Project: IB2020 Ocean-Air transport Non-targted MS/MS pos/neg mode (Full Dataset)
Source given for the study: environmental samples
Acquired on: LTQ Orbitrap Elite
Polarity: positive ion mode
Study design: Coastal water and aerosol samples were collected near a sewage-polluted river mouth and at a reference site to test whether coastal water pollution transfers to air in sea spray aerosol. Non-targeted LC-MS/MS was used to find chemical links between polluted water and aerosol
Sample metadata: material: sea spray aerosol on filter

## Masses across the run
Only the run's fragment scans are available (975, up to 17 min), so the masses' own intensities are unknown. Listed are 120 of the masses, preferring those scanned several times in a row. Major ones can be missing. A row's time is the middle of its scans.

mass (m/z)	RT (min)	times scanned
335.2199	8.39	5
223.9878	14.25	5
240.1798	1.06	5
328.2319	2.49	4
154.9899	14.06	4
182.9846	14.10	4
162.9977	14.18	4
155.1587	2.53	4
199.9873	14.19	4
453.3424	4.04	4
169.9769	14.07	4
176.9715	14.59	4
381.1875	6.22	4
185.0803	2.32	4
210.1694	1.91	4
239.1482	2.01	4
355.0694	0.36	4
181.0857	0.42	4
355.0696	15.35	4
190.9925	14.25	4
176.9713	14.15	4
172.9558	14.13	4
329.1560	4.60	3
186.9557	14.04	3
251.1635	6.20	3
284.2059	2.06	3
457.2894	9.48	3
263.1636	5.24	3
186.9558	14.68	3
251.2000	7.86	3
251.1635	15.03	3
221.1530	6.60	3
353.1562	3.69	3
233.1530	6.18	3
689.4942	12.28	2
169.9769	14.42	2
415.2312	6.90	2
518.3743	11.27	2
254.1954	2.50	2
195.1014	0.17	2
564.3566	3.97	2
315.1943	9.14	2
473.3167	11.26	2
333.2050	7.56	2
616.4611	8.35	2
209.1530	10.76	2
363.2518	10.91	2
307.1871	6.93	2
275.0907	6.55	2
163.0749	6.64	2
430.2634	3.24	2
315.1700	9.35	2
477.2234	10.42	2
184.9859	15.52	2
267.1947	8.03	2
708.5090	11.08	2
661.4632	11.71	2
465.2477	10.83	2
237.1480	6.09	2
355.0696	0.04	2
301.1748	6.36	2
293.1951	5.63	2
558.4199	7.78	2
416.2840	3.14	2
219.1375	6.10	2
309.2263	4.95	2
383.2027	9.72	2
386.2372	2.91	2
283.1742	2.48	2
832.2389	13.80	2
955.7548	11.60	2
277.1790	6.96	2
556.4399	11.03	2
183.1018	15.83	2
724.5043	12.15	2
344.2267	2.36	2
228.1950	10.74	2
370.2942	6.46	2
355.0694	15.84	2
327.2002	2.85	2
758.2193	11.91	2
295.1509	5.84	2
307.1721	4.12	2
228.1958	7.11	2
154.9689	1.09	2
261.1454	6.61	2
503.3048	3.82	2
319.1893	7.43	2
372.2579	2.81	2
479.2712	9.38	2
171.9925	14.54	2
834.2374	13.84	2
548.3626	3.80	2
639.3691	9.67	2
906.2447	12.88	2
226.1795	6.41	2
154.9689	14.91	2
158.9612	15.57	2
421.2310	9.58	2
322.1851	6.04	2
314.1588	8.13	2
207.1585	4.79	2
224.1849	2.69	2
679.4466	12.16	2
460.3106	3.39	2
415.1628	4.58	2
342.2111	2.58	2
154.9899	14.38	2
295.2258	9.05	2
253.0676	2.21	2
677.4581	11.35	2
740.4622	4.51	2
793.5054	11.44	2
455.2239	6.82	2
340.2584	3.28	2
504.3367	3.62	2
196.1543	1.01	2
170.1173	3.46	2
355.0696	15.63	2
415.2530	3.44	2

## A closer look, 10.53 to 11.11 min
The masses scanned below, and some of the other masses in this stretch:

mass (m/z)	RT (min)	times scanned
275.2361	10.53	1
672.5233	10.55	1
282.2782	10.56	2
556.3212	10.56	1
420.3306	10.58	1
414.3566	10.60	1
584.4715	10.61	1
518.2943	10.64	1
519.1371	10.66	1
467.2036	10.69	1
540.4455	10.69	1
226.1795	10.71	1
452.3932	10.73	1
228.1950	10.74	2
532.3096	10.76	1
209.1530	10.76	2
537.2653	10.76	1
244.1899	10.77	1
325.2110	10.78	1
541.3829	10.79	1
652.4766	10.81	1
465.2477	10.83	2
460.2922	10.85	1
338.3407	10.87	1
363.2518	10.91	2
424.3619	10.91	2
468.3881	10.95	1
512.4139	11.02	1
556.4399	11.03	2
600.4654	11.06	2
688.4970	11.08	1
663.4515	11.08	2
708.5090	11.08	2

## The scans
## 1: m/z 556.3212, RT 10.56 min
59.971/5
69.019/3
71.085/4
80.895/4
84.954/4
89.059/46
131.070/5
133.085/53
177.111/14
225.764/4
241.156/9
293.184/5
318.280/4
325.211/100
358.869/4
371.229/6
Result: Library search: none. Ranked ion formulas (unconfirmed): C27H46N3O9+, score 0.14. Low-mass fragments fit 133.085 C6H13O3+, 89.059 C4H9O2+. Commonly read as 133.085 (polyethylene glycol unit), 89.059 (polyethylene glycol unit), though other structures fit.

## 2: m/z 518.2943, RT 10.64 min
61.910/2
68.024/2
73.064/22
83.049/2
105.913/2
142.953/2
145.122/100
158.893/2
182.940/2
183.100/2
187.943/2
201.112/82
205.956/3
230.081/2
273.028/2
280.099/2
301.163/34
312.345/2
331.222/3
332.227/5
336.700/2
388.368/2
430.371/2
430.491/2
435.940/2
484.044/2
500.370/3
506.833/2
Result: Ion formula probably C25H44NO10+. (p = 0.65).
Fragment ions: 73.064 C4H9O+ | 145.122 C8H17O2+ | 201.112 C10H17O4+ | 301.163 C15H25O6+
Possible structures for C25H40O10 [M+NH4]+ (probability): 0.16 CC(C)C1OC(=O)C(C(C)C)OC(=O)C(C(C)C)OC(=O)C(C(C)C)OC(=O)C(C(C)C)OC1=O (in silico) | 0.84 none of these

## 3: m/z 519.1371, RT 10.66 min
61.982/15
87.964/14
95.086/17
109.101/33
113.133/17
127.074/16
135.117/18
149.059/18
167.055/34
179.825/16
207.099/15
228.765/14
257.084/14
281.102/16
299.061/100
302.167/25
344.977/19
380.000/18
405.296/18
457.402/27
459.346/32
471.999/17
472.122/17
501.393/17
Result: Likely siloxane background ion. A better scan would help confirm this. (p = 0.93)

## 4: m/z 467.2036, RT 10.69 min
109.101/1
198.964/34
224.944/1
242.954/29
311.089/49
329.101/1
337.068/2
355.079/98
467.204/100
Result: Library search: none. Ranked ion formulas (unconfirmed): C19H35N2O9S+, score 0.27.

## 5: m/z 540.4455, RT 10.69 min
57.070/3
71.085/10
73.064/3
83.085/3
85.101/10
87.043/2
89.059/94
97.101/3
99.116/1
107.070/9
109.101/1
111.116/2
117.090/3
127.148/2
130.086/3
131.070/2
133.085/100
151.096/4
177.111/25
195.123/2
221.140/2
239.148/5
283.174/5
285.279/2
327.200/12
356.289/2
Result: Tentatively CCCCCCCCCCCCCCOCCOCCOCCOCCOCCOCCOCCO or a related isomer (C28H58O8, [M+NH4]+). (p = 0.58). Class: Organooxygen compounds.
Fragment ions: 71.085 C5H11+ | 85.101 C6H13+ | 107.070 C4H11O3+ | 151.096 C6H15O4+ | 239.148 C10H23O6+ | 283.174 C12H27O7+ | 327.200 C14H31O8+

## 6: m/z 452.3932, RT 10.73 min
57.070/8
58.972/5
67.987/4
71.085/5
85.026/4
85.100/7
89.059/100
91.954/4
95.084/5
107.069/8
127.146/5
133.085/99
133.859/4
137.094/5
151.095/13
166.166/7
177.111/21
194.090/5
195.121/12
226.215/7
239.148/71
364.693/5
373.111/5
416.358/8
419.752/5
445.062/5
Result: [M+NH4]+ of C24H50O6; probably CCCCCCCCCCCCCCOCCOCCOCCOCCOCCO or a near isomer. (p = 0.73). Class: Organooxygen compounds.
Fragment ions: 57.070 C4H9+ | 71.085 C5H11+ | 85.100 C6H13+ | 95.084 C7H11+ | 107.069 C4H11O3+ | 151.095 C6H15O4+ | 226.215 C14H28NO+ | 239.148 C10H23O6+

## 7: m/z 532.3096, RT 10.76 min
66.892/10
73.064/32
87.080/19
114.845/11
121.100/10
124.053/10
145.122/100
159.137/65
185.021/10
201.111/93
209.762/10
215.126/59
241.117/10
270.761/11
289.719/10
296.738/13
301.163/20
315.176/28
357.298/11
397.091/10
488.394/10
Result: Likely formula C26H42O10 ([M+NH4]+, ion C26H46NO10+). (p = 0.74).
Fragment ions: 73.064 C4H9O+ | 87.080 C5H11O+ | 121.100 C9H13+ | 145.122 C8H17O2+ | 159.137 C9H19O2+ | 201.111 C10H17O4+ | 215.126 C11H19O4+ | 301.163 C15H25O6+ | 357.298 C21H41O4+ (C5H5NO6 lost)

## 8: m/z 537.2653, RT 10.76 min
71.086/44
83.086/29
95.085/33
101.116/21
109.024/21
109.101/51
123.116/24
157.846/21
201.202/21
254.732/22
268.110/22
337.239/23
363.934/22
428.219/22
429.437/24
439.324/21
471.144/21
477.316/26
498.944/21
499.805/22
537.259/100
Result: Elutes with scan 7, and together they fit one molecule, C26H42O10, as [M+NH4]+ there and [M+Na]+ here. So this ion is probably C26H42NaO10+.

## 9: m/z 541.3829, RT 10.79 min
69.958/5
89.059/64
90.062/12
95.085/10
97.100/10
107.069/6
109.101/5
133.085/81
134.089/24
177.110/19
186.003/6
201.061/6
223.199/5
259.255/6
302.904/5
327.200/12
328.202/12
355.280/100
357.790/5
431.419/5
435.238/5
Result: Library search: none. No confident formula. Low-mass fragments fit 133.085 C6H13O3+, 109.101 C8H13+, 107.069 C4H11O3+, 95.085 C7H11+, 89.059 C4H9O2+. Commonly read as 133.085 (polyethylene glycol unit), 89.059 (polyethylene glycol unit), though other structures fit.

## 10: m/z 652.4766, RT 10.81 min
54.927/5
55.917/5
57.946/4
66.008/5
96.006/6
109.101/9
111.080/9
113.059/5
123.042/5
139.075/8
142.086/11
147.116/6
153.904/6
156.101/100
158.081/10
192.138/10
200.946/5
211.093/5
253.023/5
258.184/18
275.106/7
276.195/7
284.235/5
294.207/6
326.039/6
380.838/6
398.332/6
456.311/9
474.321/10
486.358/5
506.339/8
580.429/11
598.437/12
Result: Ion formula probably C37H66NO8+. (p = 0.81).
Fragment ions: 109.101 C8H13+ | 111.080 C7H11O+ | 113.059 C6H9O2+ | 139.075 C8H11O2+ | 142.086 C7H12NO2+ | 147.116 C11H15+ | 156.101 C8H14NO2+ | 158.081 C7H12NO3+ | 192.138 C12H18NO+ | 258.184 C17H24NO+ | 275.106 C19H15O2+ | 276.195 C17H26NO2+

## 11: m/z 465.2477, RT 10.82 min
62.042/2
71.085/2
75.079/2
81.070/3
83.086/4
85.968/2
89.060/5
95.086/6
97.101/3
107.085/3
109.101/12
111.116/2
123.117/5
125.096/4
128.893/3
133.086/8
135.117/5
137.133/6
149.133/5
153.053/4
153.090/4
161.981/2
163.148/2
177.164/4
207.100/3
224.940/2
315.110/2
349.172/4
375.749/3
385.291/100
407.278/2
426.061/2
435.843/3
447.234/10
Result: Ion formula probably C20H42NaO8S+. (p = 0.68).
Fragment ions: 83.086 C6H11+ | 89.060 C4H9O2+ | 95.086 C7H11+ | 109.101 C8H13+ | 123.117 C9H15+ | 133.086 C6H13O3+ | 135.117 C10H15+ | 137.133 C10H17+ | 149.133 C11H17+ | 177.164 C13H21+ | 385.291 C20H42NaO5+ (SO3 lost)

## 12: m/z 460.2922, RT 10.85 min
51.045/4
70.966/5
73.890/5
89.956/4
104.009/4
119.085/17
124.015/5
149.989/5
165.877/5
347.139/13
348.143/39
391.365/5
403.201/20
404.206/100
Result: Ion formula probably C20H46NO8S+. Another ion of the same compound would help confirm this. Much of the strong signal is not assigned to this ion.

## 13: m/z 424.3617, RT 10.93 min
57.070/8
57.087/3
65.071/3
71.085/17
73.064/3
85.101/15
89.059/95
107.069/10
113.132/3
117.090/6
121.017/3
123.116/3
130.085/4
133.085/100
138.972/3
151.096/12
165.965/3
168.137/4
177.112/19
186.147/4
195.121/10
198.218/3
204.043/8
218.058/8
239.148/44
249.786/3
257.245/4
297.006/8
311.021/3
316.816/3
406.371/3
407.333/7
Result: [M+NH4]+ of C22H46O6; probably Laureth-5, CCCCCCCCCCCCOCCOCCOCCOCCOCCO or a near isomer. (p = 0.78). Class: Organooxygen compounds.
Fragment ions: 57.070 C4H9+ | 71.085 C5H11+ | 85.101 C6H13+ | 107.069 C4H11O3+ | 117.090 C6H13O2+ | 151.096 C6H15O4+ | 168.137 C10H18NO+ | 186.147 C10H20NO2+ | 195.121 C8H19O5+ | 239.148 C10H23O6+ (C12H27N lost)

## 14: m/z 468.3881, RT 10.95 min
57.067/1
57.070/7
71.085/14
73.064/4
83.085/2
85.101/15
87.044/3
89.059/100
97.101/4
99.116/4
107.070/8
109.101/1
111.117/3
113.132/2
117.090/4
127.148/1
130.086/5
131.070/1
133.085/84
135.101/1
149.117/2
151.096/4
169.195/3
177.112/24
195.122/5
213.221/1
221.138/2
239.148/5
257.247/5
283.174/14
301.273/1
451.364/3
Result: Likely formula C24H50O7 ([M+NH4]+, ion C24H54NO7+). (p = 0.81). Class: Organooxygen compounds.
Fragment ions: 57.070 C4H9+ | 71.085 C5H11+ | 85.101 C6H13+ | 99.116 C7H15+ | 107.070 C4H11O3+ | 151.096 C6H15O4+ | 195.122 C8H19O5+ | 239.148 C10H23O6+ | 257.247 C16H33O2+ | 283.174 C12H27O7+ (C12H27N lost)
Possible structures for C24H50O7 [M+NH4]+ (probability): 0.38 Hexaethylene glycol monododecyl ether, CCCCCCCCCCCCOCCOCCOCCOCCOCCOCCO | 0.05 CCCCCCCCCCC(C)OCCOCCOCCOCCOCCOCCO (in silico) | 0.57 none of these

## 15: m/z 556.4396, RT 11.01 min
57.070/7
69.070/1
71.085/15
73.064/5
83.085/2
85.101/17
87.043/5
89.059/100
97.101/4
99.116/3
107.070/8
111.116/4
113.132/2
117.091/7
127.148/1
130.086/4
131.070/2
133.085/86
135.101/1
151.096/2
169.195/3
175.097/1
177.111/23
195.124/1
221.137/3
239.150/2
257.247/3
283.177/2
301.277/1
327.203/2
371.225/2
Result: Tentatively Octaethylene glycol monododecyl ether, CCCCCCCCCCCCOCCOCCOCCOCCOCCOCCOCCOCCO or a related isomer (C28H58O9, [M+NH4]+). (p = 0.57).
Fragment ions: 57.070 C4H9+ | 71.085 C5H11+ | 73.064 C4H9O+ | 85.101 C6H13+ | 87.043 C4H7O2+ | 89.059 C4H9O2+ | 107.070 C4H11O3+ | 117.091 C6H13O2+ | 133.085 C6H13O3+ | 177.111 C8H17O4+

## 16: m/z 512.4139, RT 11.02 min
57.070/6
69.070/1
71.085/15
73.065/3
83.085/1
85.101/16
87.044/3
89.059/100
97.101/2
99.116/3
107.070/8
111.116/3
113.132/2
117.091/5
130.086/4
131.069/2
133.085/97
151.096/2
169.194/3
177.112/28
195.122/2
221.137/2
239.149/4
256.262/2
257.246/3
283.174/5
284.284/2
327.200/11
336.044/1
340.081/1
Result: Tentatively Dodecylheptaglycol, CCCCCCCCCCCCOCCOCCOCCOCCOCCOCCOCCO or a related isomer (C26H54O8, [M+NH4]+). (p = 0.69). Class: Organooxygen compounds.
Fragment ions: 57.070 C4H9+ | 71.085 C5H11+ | 85.101 C6H13+ | 89.059 C4H9O2+ | 107.070 C4H11O3+ | 117.091 C6H13O2+ | 133.085 C6H13O3+ | 177.112 C8H17O4+ | 283.174 C12H27O7+ | 327.200 C14H31O8+ (C12H27N lost)

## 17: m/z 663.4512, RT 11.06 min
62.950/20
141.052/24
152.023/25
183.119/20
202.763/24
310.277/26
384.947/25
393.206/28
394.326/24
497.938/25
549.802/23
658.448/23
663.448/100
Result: The ion is C42H64O4P+. A better scan would help confirm this.

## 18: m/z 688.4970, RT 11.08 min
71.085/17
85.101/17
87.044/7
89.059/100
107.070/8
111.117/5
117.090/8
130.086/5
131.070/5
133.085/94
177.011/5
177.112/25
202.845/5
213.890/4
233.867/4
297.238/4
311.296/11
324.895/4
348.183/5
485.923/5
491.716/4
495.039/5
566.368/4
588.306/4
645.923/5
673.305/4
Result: Ion formula probably C37H70NO10+.
Fragment ions: 71.085 C5H11+ | 85.101 C6H13+ | 87.044 C4H7O2+ | 107.070 C4H11O3+ | 111.117 C8H15+ | 117.090 C6H13O2+ | 131.070 C6H11O3+

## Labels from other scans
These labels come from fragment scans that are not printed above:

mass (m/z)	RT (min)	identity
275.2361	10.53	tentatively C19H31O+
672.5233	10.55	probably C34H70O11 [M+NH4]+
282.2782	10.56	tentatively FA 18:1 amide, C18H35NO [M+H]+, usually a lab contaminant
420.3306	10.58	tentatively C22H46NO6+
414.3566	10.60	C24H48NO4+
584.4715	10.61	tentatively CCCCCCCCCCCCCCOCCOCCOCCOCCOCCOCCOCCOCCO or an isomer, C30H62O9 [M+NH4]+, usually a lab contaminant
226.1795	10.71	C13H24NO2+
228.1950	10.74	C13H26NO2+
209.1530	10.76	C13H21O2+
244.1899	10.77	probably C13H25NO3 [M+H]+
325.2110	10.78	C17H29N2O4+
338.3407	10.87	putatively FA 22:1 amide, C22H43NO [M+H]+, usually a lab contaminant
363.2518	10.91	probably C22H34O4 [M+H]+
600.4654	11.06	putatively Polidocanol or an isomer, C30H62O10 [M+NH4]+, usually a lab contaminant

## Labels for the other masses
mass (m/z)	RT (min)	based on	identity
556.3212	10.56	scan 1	unknown
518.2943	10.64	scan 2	tentatively C25H44NO10+
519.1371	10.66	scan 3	probably a siloxane background ion
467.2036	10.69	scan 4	unknown
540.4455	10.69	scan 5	tentatively CCCCCCCCCCCCCCOCCOCCOCCOCCOCCOCCOCCO or an isomer, C28H58O8 [M+NH4]+, usually a lab contaminant
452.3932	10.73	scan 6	likely CCCCCCCCCCCCCCOCCOCCOCCOCCOCCO or an isomer, C24H50O6 [M+NH4]+, usually a lab contaminant
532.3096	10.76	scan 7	probably C26H42O10 [M+NH4]+
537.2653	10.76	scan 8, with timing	probably [M+Na]+ of the molecule that gives 532.3096 (C26H42O10)
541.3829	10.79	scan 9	unknown
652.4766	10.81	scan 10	tentatively C37H66NO8+
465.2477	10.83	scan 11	tentatively C20H42NaO8S+
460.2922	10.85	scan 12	tentatively C20H46NO8S+ (the spectrum may be mixed)
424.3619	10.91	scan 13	likely Laureth-5 or an isomer, C22H46O6 [M+NH4]+, usually a lab contaminant
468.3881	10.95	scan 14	probably C24H50O7 [M+NH4]+, in a PEG-type series, so probably a contaminant
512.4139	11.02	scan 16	tentatively Dodecylheptaglycol or an isomer, C26H54O8 [M+NH4]+, usually a lab contaminant
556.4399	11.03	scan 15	tentatively Octaethylene glycol monododecyl ether or an isomer, C28H58O9 [M+NH4]+, usually a lab contaminant
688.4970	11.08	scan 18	tentatively C37H70NO10+
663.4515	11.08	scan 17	probably C42H64O4P+
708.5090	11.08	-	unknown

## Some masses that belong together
- At 10.76 min, 2 masses probably come from one molecule, C26H42O10: 532.3096 [M+NH4]+ and 537.2653 [M+Na]+.